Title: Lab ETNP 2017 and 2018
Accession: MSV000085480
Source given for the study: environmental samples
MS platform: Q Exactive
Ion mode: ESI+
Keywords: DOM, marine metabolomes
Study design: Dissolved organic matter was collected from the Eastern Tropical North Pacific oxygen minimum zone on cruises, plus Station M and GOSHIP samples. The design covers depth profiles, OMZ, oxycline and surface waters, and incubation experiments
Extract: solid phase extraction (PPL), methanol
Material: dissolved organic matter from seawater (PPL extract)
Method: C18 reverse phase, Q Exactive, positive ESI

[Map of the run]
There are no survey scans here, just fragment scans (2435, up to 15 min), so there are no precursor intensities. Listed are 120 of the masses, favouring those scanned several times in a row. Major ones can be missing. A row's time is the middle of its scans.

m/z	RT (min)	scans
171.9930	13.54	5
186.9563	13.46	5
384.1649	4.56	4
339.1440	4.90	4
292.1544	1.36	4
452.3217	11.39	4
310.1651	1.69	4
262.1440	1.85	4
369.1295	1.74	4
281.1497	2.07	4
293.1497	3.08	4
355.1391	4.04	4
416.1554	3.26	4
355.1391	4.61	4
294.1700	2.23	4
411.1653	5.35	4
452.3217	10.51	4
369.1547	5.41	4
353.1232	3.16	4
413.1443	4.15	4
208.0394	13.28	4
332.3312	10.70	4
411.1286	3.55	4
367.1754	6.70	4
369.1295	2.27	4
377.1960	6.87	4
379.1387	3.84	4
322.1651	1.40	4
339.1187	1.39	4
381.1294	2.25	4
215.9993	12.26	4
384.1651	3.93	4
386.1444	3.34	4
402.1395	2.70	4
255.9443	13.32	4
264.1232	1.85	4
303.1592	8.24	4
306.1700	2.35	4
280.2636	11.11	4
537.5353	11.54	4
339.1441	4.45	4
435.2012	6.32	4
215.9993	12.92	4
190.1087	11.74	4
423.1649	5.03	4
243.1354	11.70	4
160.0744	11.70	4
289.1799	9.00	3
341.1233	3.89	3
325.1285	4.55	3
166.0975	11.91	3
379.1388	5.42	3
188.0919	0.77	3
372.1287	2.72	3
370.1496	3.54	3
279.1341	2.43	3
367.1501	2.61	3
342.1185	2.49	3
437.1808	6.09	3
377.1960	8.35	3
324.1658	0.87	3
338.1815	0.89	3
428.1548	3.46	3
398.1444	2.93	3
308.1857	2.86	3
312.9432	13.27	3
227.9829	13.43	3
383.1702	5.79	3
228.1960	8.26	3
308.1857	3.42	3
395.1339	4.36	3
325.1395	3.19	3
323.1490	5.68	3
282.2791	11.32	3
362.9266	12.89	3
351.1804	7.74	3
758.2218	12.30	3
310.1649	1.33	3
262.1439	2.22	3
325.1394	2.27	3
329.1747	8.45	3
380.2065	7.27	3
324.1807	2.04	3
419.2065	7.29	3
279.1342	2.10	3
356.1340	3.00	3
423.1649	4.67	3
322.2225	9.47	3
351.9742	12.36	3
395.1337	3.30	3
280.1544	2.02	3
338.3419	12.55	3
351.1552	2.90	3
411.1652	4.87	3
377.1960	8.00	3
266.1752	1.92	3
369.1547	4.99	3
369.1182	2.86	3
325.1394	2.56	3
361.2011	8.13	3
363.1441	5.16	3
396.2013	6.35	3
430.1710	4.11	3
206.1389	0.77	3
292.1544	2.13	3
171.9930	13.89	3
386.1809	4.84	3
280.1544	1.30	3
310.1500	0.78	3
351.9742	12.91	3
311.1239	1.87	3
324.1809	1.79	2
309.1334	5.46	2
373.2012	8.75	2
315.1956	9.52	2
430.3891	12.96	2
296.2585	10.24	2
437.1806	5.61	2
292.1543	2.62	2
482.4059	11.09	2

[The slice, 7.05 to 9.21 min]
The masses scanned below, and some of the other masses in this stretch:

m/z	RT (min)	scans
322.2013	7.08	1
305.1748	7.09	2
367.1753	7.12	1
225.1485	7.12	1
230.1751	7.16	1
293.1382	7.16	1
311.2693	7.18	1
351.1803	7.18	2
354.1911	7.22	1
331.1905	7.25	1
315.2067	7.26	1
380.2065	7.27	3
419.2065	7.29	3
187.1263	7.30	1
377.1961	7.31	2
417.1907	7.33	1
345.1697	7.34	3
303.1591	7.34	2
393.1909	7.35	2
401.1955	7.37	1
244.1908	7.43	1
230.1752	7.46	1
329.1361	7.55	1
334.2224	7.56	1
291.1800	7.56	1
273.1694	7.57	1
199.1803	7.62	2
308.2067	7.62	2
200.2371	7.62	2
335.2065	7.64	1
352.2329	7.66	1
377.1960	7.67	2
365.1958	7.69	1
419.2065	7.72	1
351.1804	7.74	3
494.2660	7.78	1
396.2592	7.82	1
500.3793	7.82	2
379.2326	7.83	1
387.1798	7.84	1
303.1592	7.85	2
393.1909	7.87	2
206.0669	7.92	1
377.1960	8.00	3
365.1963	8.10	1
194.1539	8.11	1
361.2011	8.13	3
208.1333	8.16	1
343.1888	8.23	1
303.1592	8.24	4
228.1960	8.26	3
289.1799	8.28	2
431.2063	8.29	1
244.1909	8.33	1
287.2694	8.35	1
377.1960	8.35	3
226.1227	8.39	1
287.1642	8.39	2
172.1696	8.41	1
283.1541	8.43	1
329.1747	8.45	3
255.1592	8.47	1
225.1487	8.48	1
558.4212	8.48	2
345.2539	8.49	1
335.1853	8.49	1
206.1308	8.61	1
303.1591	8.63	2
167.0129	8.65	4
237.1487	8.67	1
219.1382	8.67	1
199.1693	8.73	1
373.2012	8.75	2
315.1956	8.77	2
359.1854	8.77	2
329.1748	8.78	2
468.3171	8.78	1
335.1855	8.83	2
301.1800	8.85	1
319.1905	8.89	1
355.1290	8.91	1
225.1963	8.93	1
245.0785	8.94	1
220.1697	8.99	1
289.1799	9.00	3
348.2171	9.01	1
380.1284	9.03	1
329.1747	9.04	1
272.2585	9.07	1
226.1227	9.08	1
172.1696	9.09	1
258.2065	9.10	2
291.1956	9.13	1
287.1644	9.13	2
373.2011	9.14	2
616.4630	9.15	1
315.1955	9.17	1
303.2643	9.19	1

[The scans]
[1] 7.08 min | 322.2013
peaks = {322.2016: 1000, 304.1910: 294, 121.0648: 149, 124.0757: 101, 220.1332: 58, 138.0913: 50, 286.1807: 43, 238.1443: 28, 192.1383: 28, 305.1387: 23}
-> Ion formula C18H28NO4+; adduct and structure open. Estimated probability 1.00.
Annotated peaks: 322.2016 = C18H28NO4+ (precursor) | 304.1910 = C18H26NO3+ loss of H2O | 286.1807 = C18H24NO2+ loss of 2 H2O | 238.1443 = C13H20NO3+ loss of C5H8O | 220.1332 = C13H18NO2+ | 192.1383 = C12H18NO+ | 138.0913 = C8H12NO+ | 124.0757 = C7H10NO+ | 121.0648 = C8H9O+

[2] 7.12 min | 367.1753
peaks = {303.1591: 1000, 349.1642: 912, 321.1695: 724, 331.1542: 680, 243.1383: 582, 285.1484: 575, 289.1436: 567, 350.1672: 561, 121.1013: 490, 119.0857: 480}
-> C19H27O7+; most likely C19H26O7 as [M+H]+. No structure assigned. Estimated probability 0.96.
Annotated peaks: 349.1642 = C19H25O6+ loss of H2O | 331.1542 = C19H23O5+ loss of 2 H2O | 321.1695 = C18H25O5+ loss of CH2O2 | 303.1591 = C18H23O4+ loss of CH2O2 + H2O | 289.1436 = C17H21O4+ loss of C2H6O3 | 285.1484 = C18H21O3+ | 243.1383 = C16H19O2+ | 121.1013 = C9H13+ | 119.0857 = C9H11+

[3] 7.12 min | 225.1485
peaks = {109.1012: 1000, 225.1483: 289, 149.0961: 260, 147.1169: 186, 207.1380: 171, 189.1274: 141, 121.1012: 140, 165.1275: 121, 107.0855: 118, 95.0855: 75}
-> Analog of 7-methylidene-10-oxo-4-propan-2-ylundec-5-enoic acid (C=C(C=CC(CCC(=O)O)C(C)C)CCC(C)=O); mass difference -28.0313, -C2H4. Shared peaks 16, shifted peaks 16. Likely C13H20O3, observed as [M+H]+. The formula is firmer than the structure.
Annotated peaks: 225.1483 = C13H21O3+ (precursor) | 207.1380 = C13H19O2+ loss of H2O | 189.1274 = C13H17O+ loss of 2 H2O | 165.1275 = C11H17O+ loss of C2H4O2 | 149.0961 = C10H13O+ loss of C3H8O2 | 147.1169 = C11H15+ loss of C2H6O3 | 121.1012 = C9H13+ | 109.1012 = C8H13+ | 107.0855 = C8H11+ | 95.0855 = C7H11+

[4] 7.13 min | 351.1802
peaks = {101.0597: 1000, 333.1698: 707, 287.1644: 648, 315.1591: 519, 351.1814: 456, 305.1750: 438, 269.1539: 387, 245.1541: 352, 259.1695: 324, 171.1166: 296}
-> C19H27O6+; most likely C19H26O6 as [M+H]+. No structure assigned. Estimated probability 0.86.
Annotated peaks: 351.1814 = C19H27O6+ (precursor) | 333.1698 = C19H25O5+ loss of H2O | 315.1591 = C19H23O4+ loss of 2 H2O | 305.1750 = C18H25O4+ loss of CH2O2 | 287.1644 = C18H23O3+ loss of CH2O2 + H2O | 269.1539 = C18H21O2+ | 259.1695 = C17H23O2+ loss of C2H4O4 | 245.1541 = C16H21O2+ | 171.1166 = C13H15+ | 101.0597 = C5H9O2+

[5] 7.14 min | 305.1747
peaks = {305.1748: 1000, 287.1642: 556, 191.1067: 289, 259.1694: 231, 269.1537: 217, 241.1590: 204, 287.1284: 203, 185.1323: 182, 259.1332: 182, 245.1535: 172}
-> Ion formula C18H25O4+; adduct and structure open. Estimated probability 1.00.
Annotated peaks: 305.1748 = C18H25O4+ (precursor) | 287.1642 = C18H23O3+ loss of H2O | 269.1537 = C18H21O2+ loss of 2 H2O | 259.1694 = C17H23O2+ loss of CH2O2 | 259.1332 = C16H19O3+ loss of C2H6O | 245.1535 = C16H21O2+ loss of C2H4O2 | 241.1590 = C17H21O+ loss of CH2O2 + H2O | 191.1067 = C12H15O2+ | 185.1323 = C14H17+

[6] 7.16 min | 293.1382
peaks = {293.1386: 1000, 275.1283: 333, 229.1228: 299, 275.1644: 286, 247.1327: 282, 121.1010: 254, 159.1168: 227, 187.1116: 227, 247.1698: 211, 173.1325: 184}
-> Ion formula C16H21O5+; adduct and structure open. Estimated probability 1.00.
Annotated peaks: 293.1386 = C16H21O5+ (precursor) | 275.1283 = C16H19O4+ loss of H2O | 247.1327 = C15H19O3+ loss of CH2O2 | 229.1228 = C15H17O2+ loss of CH2O2 + H2O | 187.1116 = C13H15O+ | 173.1325 = C13H17+ | 159.1168 = C12H15+ | 121.1010 = C9H13+

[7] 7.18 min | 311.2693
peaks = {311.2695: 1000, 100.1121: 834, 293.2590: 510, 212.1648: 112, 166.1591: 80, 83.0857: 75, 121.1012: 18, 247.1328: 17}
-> Ion formula C18H35N2O2+; adduct and structure open. Estimated probability 1.00.
Annotated peaks: 311.2695 = C18H35N2O2+ (precursor) | 293.2590 = C18H33N2O+ loss of H2O | 212.1648 = C12H22NO2+ loss of C6H13N | 166.1591 = C11H20N+ | 100.1121 = C6H14N+ | 83.0857 = C6H11+

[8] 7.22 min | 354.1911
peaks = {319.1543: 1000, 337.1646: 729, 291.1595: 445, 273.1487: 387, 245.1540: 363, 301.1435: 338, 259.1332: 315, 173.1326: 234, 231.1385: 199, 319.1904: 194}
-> C18H28NO6+; most likely C18H24O6 as [M+NH4]+. No structure assigned. Estimated probability 0.97.
Annotated peaks: 337.1646 = C18H25O6+ loss of NH3 | 319.1543 = C18H23O5+ loss of H2O + NH3 | 301.1435 = C18H21O4+ loss of 2 H2O + NH3 | 291.1595 = C17H23O4+ loss of CH5NO2 | 273.1487 = C17H21O3+ | 259.1332 = C16H19O3+ | 245.1540 = C16H21O2+ | 231.1385 = C15H19O2+ | 173.1326 = C13H17+

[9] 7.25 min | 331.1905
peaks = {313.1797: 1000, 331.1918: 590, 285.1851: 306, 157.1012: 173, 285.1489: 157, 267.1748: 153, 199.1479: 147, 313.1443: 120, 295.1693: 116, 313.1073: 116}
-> Ion formula C20H27O4+; adduct and structure open. Estimated probability 1.00.
Annotated peaks: 331.1918 = C20H27O4+ (precursor) | 313.1797 = C20H25O3+ loss of H2O | 295.1693 = C20H23O2+ loss of 2 H2O | 285.1851 = C19H25O2+ loss of CH2O2 | 285.1489 = C18H21O3+ loss of C2H6O | 267.1748 = C19H23O+ loss of CH2O2 + H2O | 199.1479 = C15H19+ | 157.1012 = C12H13+

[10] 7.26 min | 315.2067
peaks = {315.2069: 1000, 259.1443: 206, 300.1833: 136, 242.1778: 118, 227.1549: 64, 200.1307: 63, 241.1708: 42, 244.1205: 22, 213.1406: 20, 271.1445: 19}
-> Ion formula C19H27N2O2+; adduct and structure open. Estimated probability 0.99.
Annotated peaks: 315.2069 = C19H27N2O2+ (precursor) | 300.1833 = C18H24N2O2+• | 271.1445 = C16H19N2O2+ loss of C3H8 | 259.1443 = C15H19N2O2+ loss of C4H8 | 244.1205 = C14H16N2O2+• | 242.1778 = C16H22N2+• | 241.1708 = C16H21N2+ loss of C3H6O2 | 227.1549 = C15H19N2+ loss of C4H8O2 | 200.1307 = C13H16N2+•

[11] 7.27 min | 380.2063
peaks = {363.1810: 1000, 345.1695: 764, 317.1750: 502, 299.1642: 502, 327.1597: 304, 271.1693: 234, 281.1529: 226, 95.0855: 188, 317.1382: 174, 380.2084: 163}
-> C20H30NO6+; most likely C20H26O6 as [M+NH4]+. No structure assigned. Estimated probability 0.95.
Annotated peaks: 380.2084 = C20H30NO6+ (precursor) | 363.1810 = C20H27O6+ loss of NH3 | 345.1695 = C20H25O5+ loss of H2O + NH3 | 327.1597 = C20H23O4+ loss of 2 H2O + NH3 | 317.1750 = C19H25O4+ loss of CH5NO2 | 317.1382 = C18H21O5+ | 299.1642 = C19H23O3+ | 281.1529 = C19H21O2+ | 271.1693 = C18H23O2+ | 95.0855 = C7H11+

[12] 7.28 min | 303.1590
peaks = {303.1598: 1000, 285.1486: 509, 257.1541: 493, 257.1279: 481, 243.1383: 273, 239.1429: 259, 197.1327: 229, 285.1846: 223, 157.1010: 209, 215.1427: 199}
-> Ion formula C18H23O4+; adduct and structure open. Estimated probability 1.00.
Annotated peaks: 303.1598 = C18H23O4+ (precursor) | 285.1486 = C18H21O3+ loss of H2O | 257.1541 = C17H21O2+ loss of CH2O2 | 243.1383 = C16H19O2+ loss of C2H4O2 | 239.1429 = C17H19O+ loss of CH2O2 + H2O | 215.1427 = C15H19O+ loss of C3H4O3 | 197.1327 = C15H17+ | 157.1010 = C12H13+

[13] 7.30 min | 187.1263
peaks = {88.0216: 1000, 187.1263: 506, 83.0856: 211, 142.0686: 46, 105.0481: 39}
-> [M+H]+ of C9H18N2S, probably 3-cyclohexyl-1,1-dimethylthiourea, CN(C)C(=S)NC1CCCCC1. Estimated probability 0.76.
Structure candidates for C9H18N2S [M+H]+, most likely first: 3-cyclohexyl-1,1-dimethylthiourea, CN(C)C(=S)NC1CCCCC1, p=76% | not listed, p=24%
Annotated peaks: 187.1263 = C9H19N2S+ (precursor) | 142.0686 = C7H12NS+ loss of C2H7N | 88.0216 = C3H6NS+ loss of C6H13N | 83.0856 = C6H11+ (piece *C1CCCCC1)

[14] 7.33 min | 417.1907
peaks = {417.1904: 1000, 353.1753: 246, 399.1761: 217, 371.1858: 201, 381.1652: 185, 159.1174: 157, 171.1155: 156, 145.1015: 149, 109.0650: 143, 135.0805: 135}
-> Ion formula C23H29O7+; adduct and structure open. Estimated probability 0.96.
Annotated peaks: 417.1904 = C23H29O7+ (precursor) | 371.1858 = C22H27O5+ loss of CH2O2 | 353.1753 = C22H25O4+ loss of CH2O2 + H2O | 159.1174 = C12H15+ | 145.1015 = C11H13+ | 135.0805 = C9H11O+ | 109.0650 = C7H9O+

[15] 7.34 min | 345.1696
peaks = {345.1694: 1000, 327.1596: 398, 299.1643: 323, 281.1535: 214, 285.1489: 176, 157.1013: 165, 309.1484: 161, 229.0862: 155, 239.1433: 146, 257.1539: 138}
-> Ion formula C20H25O5+; adduct and structure open. Estimated probability 1.00.
Annotated peaks: 345.1694 = C20H25O5+ (precursor) | 327.1596 = C20H23O4+ loss of H2O | 309.1484 = C20H21O3+ loss of 2 H2O | 299.1643 = C19H23O3+ loss of CH2O2 | 285.1489 = C18H21O3+ loss of C2H4O2 | 281.1535 = C19H21O2+ loss of CH2O2 + H2O | 257.1539 = C17H21O2+ loss of C3H4O3 | 239.1433 = C17H19O+ | 229.0862 = C14H13O3+ | 157.1013 = C12H13+

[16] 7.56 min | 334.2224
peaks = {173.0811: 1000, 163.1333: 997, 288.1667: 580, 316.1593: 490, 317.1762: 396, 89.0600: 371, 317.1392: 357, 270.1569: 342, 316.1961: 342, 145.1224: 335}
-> Tentative composition C16H32NO6+. Estimated probability 0.57.
Annotated peaks: 173.0811 = C8H13O4+ | 163.1333 = C8H19O3+ | 145.1224 = C8H17O2+ | 89.0600 = C4H9O2+

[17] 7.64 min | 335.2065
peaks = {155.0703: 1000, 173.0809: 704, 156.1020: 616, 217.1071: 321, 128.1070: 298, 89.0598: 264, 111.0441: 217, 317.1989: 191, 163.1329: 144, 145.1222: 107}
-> [M+H]+ of C16H30O7; a weak lead is 6-[2-[2-(2-butoxyethoxy)ethoxy]ethoxy]-6-oxohexanoic acid, CCCCOCCOCCOCCOC(=O)CCCCC(=O)O or something close to it. Estimated probability 0.52.
Structure candidates for C16H30O7 [M+H]+, most likely first: 6-[2-[2-(2-butoxyethoxy)ethoxy]ethoxy]-6-oxohexanoic acid, CCCCOCCOCCOCCOC(=O)CCCCC(=O)O, p=19% | not listed, p=81%
Annotated peaks: 217.1071 = C10H17O5+ | 173.0809 = C8H13O4+ | 163.1329 = C8H19O3+ | 155.0703 = C8H11O3+ | 145.1222 = C8H17O2+ | 111.0441 = C6H7O2+ | 89.0598 = C4H9O2+

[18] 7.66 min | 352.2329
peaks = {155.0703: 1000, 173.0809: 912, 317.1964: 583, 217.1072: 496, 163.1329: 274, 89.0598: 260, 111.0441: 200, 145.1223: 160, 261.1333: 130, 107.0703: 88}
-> Comes out with scan 17, and together they fit one molecule, C16H30O7, as [M+H]+ there and [M+NH4]+ here. That would make the ion C16H34NO7+.
Structure candidates for C16H30O7 [M+NH4]+, most likely first: 6-[2-[2-(2-butoxyethoxy)ethoxy]ethoxy]-6-oxohexanoic acid, CCCCOCCOCCOCCOC(=O)CCCCC(=O)O, p=25% | CCCCOCCOCCOC(=O)CCCCC(=O)OCCO (in silico), p=14% | not listed, p=61%
Annotated peaks: 317.1964 = C16H29O6+ loss of H2O + NH3 | 173.0809 = C8H13O4+ | 163.1329 = C8H19O3+ | 155.0703 = C8H11O3+ | 145.1223 = C8H17O2+ | 111.0441 = C6H7O2+ | 107.0703 = C4H11O3+ | 89.0598 = C4H9O2+

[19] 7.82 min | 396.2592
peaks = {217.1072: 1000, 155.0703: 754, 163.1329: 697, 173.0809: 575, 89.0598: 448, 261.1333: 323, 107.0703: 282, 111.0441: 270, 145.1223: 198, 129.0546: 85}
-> C18H38NO8+; most likely C18H34O8 as [M+NH4]+. No structure assigned. Estimated probability 1.00.
Structure candidates for C18H34O8 [M+NH4]+, most likely first: CCCCOCCOCCOC(=O)CCCCC(=O)OCCOCCO (in silico), p=19% | not listed, p=81%
Annotated peaks: 217.1072 = C10H17O5+ | 173.0809 = C8H13O4+ | 163.1329 = C8H19O3+ | 155.0703 = C8H11O3+ | 145.1223 = C8H17O2+ | 129.0546 = C6H9O3+ | 111.0441 = C6H7O2+ | 107.0703 = C4H11O3+ | 89.0598 = C4H9O2+

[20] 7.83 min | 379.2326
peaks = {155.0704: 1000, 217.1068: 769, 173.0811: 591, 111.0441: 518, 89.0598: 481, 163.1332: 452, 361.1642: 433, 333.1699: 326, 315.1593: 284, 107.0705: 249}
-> C18H35O8+; most likely C18H34O8 as [M+H]+. No structure assigned. Estimated probability 0.74.
Structure candidates for C18H34O8 [M+H]+, most likely first: CCCCOCCOCCOCCOCCOC(=O)CCCCC(=O)O, p=20% | bis[2-(2-ethoxyethoxy)ethyl] hexanedioate, CCOCCOCCOC(=O)CCCCC(=O)OCCOCCOCC, p=13% | bis(2-butylperoxyethyl) hexanedioate, CCCCOOCCOC(=O)CCCCC(=O)OCCOOCCCC, p=10% | not listed, p=57%
Annotated peaks: 217.1068 = C10H17O5+ | 173.0811 = C8H13O4+ | 163.1332 = C8H19O3+ | 155.0704 = C8H11O3+ | 111.0441 = C6H7O2+ | 107.0705 = C4H11O3+ | 89.0598 = C4H9O2+

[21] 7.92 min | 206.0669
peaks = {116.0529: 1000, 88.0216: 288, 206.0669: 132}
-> C8H16NOS2+; most likely C8H15NOS2 as [M+H]+. No structure assigned. Estimated probability 0.91.
Annotated peaks: 206.0669 = C8H16NOS2+ (precursor) | 116.0529 = C5H10NS+ loss of C3H6OS | 88.0216 = C3H6NS+

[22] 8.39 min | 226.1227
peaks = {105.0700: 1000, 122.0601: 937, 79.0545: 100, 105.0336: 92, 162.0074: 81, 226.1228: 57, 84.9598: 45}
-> C15H16NO+; most likely C15H15NO as [M+H]+. No structure assigned. Estimated probability 0.87.
Structure candidates for C15H15NO [M+H]+, most likely first: N-[(1R)-1-phenylethyl]benzamide, CC(NC(=O)c1ccccc1)c1ccccc1, p=34% | not listed, p=66%
Annotated peaks: 226.1228 = C15H16NO+ (precursor) | 122.0601 = C7H8NO+ | 105.0700 = C8H9+ | 105.0336 = C7H5O+ | 79.0545 = C6H7+

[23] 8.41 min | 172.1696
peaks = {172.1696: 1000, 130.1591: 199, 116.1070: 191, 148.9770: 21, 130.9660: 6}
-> C10H22NO+; most likely C10H21NO as [M+H]+. No structure assigned. Estimated probability 0.98. Class: Carboxylic acids and derivatives.
Structure candidates for C10H21NO [M+H]+, most likely first: N,N-Dibutylacetamide, CCCCN(CCCC)C(C)=O, p=17% | not listed, p=83%
Annotated peaks: 172.1696 = C10H22NO+ (precursor) | 130.1591 = C8H20N+ loss of C2H2O | 116.1070 = C6H14NO+ loss of C4H8

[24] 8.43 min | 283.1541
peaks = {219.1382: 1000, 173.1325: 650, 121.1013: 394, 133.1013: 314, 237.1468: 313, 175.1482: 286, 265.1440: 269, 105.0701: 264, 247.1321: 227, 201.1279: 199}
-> Ion formula C15H23O5+; adduct and structure open. Estimated probability 1.00.
Annotated peaks: 265.1440 = C15H21O4+ loss of H2O | 247.1321 = C15H19O3+ loss of 2 H2O | 219.1382 = C14H19O2+ loss of CH2O2 + H2O | 201.1279 = C14H17O+ | 175.1482 = C13H19+ | 173.1325 = C13H17+ | 133.1013 = C10H13+ | 121.1013 = C9H13+ | 105.0701 = C8H9+

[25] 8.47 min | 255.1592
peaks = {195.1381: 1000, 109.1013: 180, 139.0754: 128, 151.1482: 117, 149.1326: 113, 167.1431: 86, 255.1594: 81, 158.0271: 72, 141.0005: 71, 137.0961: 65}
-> Ion formula C14H23O4+; adduct and structure open. Estimated probability 0.99.
Annotated peaks: 255.1594 = C14H23O4+ (precursor) | 195.1381 = C12H19O2+ loss of C2H4O2 | 167.1431 = C11H19O+ loss of C3H4O3 | 151.1482 = C11H19+ | 149.1326 = C11H17+ | 139.0754 = C8H11O2+ | 137.0961 = C9H13O+ | 109.1013 = C8H13+

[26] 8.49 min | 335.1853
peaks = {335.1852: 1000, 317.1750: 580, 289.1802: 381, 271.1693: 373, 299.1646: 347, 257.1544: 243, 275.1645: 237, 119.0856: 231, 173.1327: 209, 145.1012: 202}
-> Ion formula C19H27O5+; adduct and structure open. Estimated probability 1.00.
Annotated peaks: 335.1852 = C19H27O5+ (precursor) | 317.1750 = C19H25O4+ loss of H2O | 299.1646 = C19H23O3+ loss of 2 H2O | 289.1802 = C18H25O3+ loss of CH2O2 | 275.1645 = C17H23O3+ loss of C2H4O2 | 271.1693 = C18H23O2+ loss of CH2O2 + H2O | 257.1544 = C17H21O2+ loss of C2H6O3 | 173.1327 = C13H17+ | 145.1012 = C11H13+ | 119.0856 = C9H11+

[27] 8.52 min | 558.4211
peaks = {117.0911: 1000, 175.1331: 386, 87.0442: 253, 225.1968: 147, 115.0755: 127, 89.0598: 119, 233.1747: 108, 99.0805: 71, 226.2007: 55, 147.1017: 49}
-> [M+NH4]+ of C27H56O10; best candidate, uncertain: PPG (9), CC(O)COC(C)COC(C)COC(C)COC(C)COC(C)COC(C)COC(C)COC(C)CO. Estimated probability 0.64. Class: Organooxygen compounds.
Structure candidates for C27H56O10 [M+NH4]+, most likely first: PPG (9), CC(O)COC(C)COC(C)COC(C)COC(C)COC(C)COC(C)COC(C)COC(C)CO, p=64% | not listed, p=36%
Annotated peaks: 233.1747 = C12H25O4+ | 175.1331 = C9H19O3+ | 147.1017 = C7H15O3+ | 117.0911 = C6H13O2+ | 115.0755 = C6H11O2+ | 99.0805 = C6H11O+ | 89.0598 = C4H9O2+ | 87.0442 = C4H7O2+

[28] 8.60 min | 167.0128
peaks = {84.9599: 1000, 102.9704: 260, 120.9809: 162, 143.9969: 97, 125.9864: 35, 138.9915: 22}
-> Reads as inorganic or metal-containing ion. Estimated probability 0.80.

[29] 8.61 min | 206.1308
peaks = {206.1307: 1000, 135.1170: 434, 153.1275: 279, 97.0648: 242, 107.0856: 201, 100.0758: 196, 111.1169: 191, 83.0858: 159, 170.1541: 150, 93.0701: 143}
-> Tentative composition C10H21ClNO+. Estimated probability 0.80.
Annotated peaks: 206.1307 = C10H21ClNO+ (precursor) | 170.1541 = C10H20NO+ loss of HCl | 111.1169 = C8H15+ loss of C2H6ClNO | 107.0856 = C8H11+ | 100.0758 = C5H10NO+ | 97.0648 = C6H9O+ | 93.0701 = C7H9+ | 83.0858 = C6H11+

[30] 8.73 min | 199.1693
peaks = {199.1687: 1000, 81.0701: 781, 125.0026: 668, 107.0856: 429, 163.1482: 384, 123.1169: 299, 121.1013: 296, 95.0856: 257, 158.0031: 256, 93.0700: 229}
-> C12H23O2+; most likely C12H22O2 as [M+H]+. No structure assigned. Estimated probability 0.81.
Annotated peaks: 199.1687 = C12H23O2+ (precursor) | 163.1482 = C12H19+ loss of 2 H2O | 123.1169 = C9H15+ loss of C3H8O2 | 121.1013 = C9H13+ | 107.0856 = C8H11+ | 95.0856 = C7H11+ | 93.0700 = C7H9+ | 81.0701 = C6H9+

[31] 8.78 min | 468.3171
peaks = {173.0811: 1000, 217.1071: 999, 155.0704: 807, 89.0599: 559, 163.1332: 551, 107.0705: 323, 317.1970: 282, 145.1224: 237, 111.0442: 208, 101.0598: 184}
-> Tentative composition C22H46NO9+. Estimated probability 0.65.
Annotated peaks: 217.1071 = C10H17O5+ | 173.0811 = C8H13O4+ | 163.1332 = C8H19O3+ | 155.0704 = C8H11O3+ | 145.1224 = C8H17O2+ | 111.0442 = C6H7O2+ | 107.0705 = C4H11O3+ | 101.0598 = C5H9O2+ | 89.0599 = C4H9O2+

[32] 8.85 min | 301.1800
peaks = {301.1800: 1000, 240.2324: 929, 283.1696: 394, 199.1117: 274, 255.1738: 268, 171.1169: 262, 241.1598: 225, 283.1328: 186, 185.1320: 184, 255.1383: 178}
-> Ion formula C19H25O3+; adduct and structure open. Estimated probability 1.00.
Annotated peaks: 301.1800 = C19H25O3+ (precursor) | 283.1696 = C19H23O2+ loss of H2O | 255.1738 = C18H23O+ loss of CH2O2 | 255.1383 = C17H19O2+ loss of C2H6O | 241.1598 = C17H21O+ loss of C2H4O2 | 199.1117 = C14H15O+ | 185.1320 = C14H17+ | 171.1169 = C13H15+

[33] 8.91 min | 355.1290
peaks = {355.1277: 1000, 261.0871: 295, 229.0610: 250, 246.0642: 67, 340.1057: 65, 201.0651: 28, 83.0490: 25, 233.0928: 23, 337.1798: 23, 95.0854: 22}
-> C19H19N2O5+; most likely C19H18N2O5 as [M+H]+. No structure assigned. Estimated probability 0.84.
Annotated peaks: 355.1277 = C19H19N2O5+ (precursor) | 340.1057 = C18H16N2O5+• | 261.0871 = C13H13N2O4+ loss of C6H6O | 246.0642 = C12H10N2O4+• | 233.0928 = C12H13N2O3+ | 229.0610 = C12H9N2O3+ | 201.0651 = C11H9N2O2+ | 95.0854 = C7H11+ | 83.0490 = C5H7O+

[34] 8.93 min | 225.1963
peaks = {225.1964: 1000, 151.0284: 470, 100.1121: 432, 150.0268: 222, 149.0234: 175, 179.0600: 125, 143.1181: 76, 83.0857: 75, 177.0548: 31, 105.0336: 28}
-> Ion formula C13H25N2O+; adduct and structure open.

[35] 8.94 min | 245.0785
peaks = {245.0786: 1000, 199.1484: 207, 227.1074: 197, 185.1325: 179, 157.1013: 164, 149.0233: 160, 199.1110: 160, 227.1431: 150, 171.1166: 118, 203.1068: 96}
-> Tentative composition C12H14NaO4+.

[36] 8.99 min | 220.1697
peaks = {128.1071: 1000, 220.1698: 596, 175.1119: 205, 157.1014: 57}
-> C14H22NO+; most likely C14H21NO as [M+H]+. No structure assigned. Estimated probability 0.74.
Annotated peaks: 220.1698 = C14H22NO+ (precursor) | 175.1119 = C12H15O+ loss of C2H7N | 157.1014 = C12H13+ | 128.1071 = C7H14NO+ loss of C7H8

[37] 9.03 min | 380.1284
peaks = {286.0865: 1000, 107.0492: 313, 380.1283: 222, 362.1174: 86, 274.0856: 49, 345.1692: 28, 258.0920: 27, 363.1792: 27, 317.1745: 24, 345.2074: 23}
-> C25H18NO3+; most likely C25H17NO3 as [M+H]+. No structure assigned. Estimated probability 0.88.
Annotated peaks: 380.1283 = C25H18NO3+ (precursor) | 362.1174 = C25H16NO2+ loss of H2O | 286.0865 = C19H12NO2+ loss of C6H6O | 274.0856 = C18H12NO2+ | 107.0492 = C7H7O+

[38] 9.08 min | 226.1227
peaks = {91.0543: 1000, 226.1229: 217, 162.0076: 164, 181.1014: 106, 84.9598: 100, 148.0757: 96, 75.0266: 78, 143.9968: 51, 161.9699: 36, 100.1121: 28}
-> Tentative composition C15H16NO+. Estimated probability 0.82.
Annotated peaks: 226.1229 = C15H16NO+ (precursor) | 181.1014 = C14H13+ loss of CH3NO | 148.0757 = C9H10NO+ loss of C6H6 | 91.0543 = C7H7+

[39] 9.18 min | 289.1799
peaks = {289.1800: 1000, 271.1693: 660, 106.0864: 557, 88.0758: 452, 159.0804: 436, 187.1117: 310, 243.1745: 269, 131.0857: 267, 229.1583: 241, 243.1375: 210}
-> Tentative composition C18H25O3+. Estimated probability 0.67.
Annotated peaks: 289.1800 = C18H25O3+ (precursor) | 271.1693 = C18H23O2+ loss of H2O | 243.1745 = C17H23O+ loss of CH2O2 | 243.1375 = C16H19O2+ loss of C2H6O | 229.1583 = C16H21O+ loss of C2H4O2 | 187.1117 = C13H15O+ | 159.0804 = C11H11O+ | 131.0857 = C10H11+

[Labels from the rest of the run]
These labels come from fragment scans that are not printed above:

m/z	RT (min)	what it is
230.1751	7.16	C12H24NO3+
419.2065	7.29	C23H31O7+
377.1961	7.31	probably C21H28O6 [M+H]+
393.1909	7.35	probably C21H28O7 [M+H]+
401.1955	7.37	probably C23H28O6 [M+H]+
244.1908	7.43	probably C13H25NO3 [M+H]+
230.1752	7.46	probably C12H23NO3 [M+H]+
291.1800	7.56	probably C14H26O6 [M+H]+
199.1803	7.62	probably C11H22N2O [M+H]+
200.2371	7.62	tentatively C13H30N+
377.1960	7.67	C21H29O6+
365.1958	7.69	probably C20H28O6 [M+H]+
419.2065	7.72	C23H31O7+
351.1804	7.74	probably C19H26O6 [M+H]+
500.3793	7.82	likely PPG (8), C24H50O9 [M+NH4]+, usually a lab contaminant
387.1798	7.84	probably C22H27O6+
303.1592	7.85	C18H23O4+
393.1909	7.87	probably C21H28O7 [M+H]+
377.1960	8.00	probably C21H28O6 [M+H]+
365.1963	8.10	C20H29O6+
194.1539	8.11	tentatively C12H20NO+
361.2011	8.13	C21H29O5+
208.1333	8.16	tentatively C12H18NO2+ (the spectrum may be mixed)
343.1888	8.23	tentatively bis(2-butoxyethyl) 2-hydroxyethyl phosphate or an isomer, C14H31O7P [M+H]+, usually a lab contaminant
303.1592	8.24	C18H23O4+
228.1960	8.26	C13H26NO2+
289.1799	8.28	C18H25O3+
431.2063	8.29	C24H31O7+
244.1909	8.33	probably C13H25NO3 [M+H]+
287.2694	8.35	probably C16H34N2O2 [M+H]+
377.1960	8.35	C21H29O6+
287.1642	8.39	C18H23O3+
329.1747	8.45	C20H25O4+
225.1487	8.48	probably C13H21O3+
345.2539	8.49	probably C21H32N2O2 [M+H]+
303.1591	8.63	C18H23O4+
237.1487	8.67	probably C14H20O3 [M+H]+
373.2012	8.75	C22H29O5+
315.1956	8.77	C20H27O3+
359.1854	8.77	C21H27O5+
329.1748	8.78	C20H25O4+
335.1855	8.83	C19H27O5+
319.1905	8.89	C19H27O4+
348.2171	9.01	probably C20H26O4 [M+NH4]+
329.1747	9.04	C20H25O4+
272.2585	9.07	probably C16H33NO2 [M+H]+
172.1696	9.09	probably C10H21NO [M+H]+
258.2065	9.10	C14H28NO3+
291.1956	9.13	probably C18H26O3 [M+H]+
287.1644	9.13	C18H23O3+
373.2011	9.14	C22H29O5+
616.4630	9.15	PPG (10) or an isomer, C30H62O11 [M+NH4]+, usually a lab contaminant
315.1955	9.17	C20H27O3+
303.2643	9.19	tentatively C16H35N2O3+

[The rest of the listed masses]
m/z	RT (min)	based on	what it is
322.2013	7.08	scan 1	C18H28NO4+
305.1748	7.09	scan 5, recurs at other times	C18H25O4+ (perhaps background, or a peak's tail)
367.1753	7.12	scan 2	probably C19H26O7 [M+H]+
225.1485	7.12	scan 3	probably C13H20O3 [M+H]+
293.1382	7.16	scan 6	C16H21O5+
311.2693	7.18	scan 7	C18H35N2O2+
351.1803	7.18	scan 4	probably C19H26O6 [M+H]+
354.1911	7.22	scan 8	probably C18H24O6 [M+NH4]+
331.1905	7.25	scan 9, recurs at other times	C20H27O4+ (perhaps background, or a peak's tail)
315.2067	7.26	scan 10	C19H27N2O2+
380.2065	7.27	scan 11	probably C20H26O6 [M+NH4]+
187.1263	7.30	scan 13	likely 3-cyclohexyl-1,1-dimethylthiourea, C9H18N2S [M+H]+
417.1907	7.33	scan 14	C23H29O7+
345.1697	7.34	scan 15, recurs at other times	C20H25O5+ (perhaps background, or a peak's tail)
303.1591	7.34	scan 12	C18H23O4+
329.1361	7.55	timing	probably [M+K]+ of the molecule that gives 291.1800 (C14H26O6)
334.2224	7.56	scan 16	tentatively C16H32NO6+
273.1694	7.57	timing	probably [M+H-H2O]+ of the molecule that gives 291.1800 (C14H26O6)
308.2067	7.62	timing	probably [M+NH4]+ of the molecule that gives 291.1800 (C14H26O6)
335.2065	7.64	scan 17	tentatively 6-[2-[2-(2-butoxyethoxy)ethoxy]ethoxy]-6-oxohexanoic acid or an isomer, C16H30O7 [M+H]+, usually a lab contaminant
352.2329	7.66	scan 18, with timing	probably [M+NH4]+ of the molecule that gives 335.2065 (C16H30O7), usually a lab contaminant
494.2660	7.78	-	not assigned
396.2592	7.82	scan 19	probably C18H34O8 [M+NH4]+
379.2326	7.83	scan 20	probably C18H34O8 [M+H]+
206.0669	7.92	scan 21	probably C8H15NOS2 [M+H]+
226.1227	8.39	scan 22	probably C15H15NO [M+H]+
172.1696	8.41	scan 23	probably C10H21NO [M+H]+
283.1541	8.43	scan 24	C15H23O5+
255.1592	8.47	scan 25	C14H23O4+
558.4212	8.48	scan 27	tentatively PPG (9), C27H56O10 [M+NH4]+, usually a lab contaminant
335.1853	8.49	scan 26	C19H27O5+
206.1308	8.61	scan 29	tentatively C10H21ClNO+
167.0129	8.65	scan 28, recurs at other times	probably an inorganic or metal-containing ion (perhaps background, or a peak's tail)
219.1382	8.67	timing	probably [M+H-H2O]+ of the molecule that gives 237.1487 (C14H20O3)
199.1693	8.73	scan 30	probably C12H22O2 [M+H]+
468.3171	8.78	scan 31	tentatively C22H46NO9+
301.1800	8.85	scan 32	C19H25O3+
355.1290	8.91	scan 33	probably C19H18N2O5 [M+H]+
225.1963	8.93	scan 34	probably C13H25N2O+
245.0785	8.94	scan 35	tentatively C12H14NaO4+
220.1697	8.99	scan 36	probably C14H21NO [M+H]+
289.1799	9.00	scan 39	tentatively C18H25O3+
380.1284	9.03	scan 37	probably C25H17NO3 [M+H]+
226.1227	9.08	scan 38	tentatively C15H16NO+

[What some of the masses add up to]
- At 7.56 min, 4 masses probably come from one molecule, C14H26O6: 291.1800 [M+H]+, 308.2067 [M+NH4]+, 329.1361 [M+K]+ and 273.1694 [M+H-H2O]+.
- At 7.64 min, 2 masses probably come from one molecule, tentatively 6-[2-[2-(2-butoxyethoxy)ethoxy]ethoxy]-6-oxohexanoic acid or an isomer (C16H30O7), usually a lab contaminant: 335.2065 [M+H]+ and 352.2329 [M+NH4]+.
- At 8.67 min, 2 masses probably come from one molecule, C14H20O3: 237.1487 [M+H]+ and 219.1382 [M+H-H2O]+.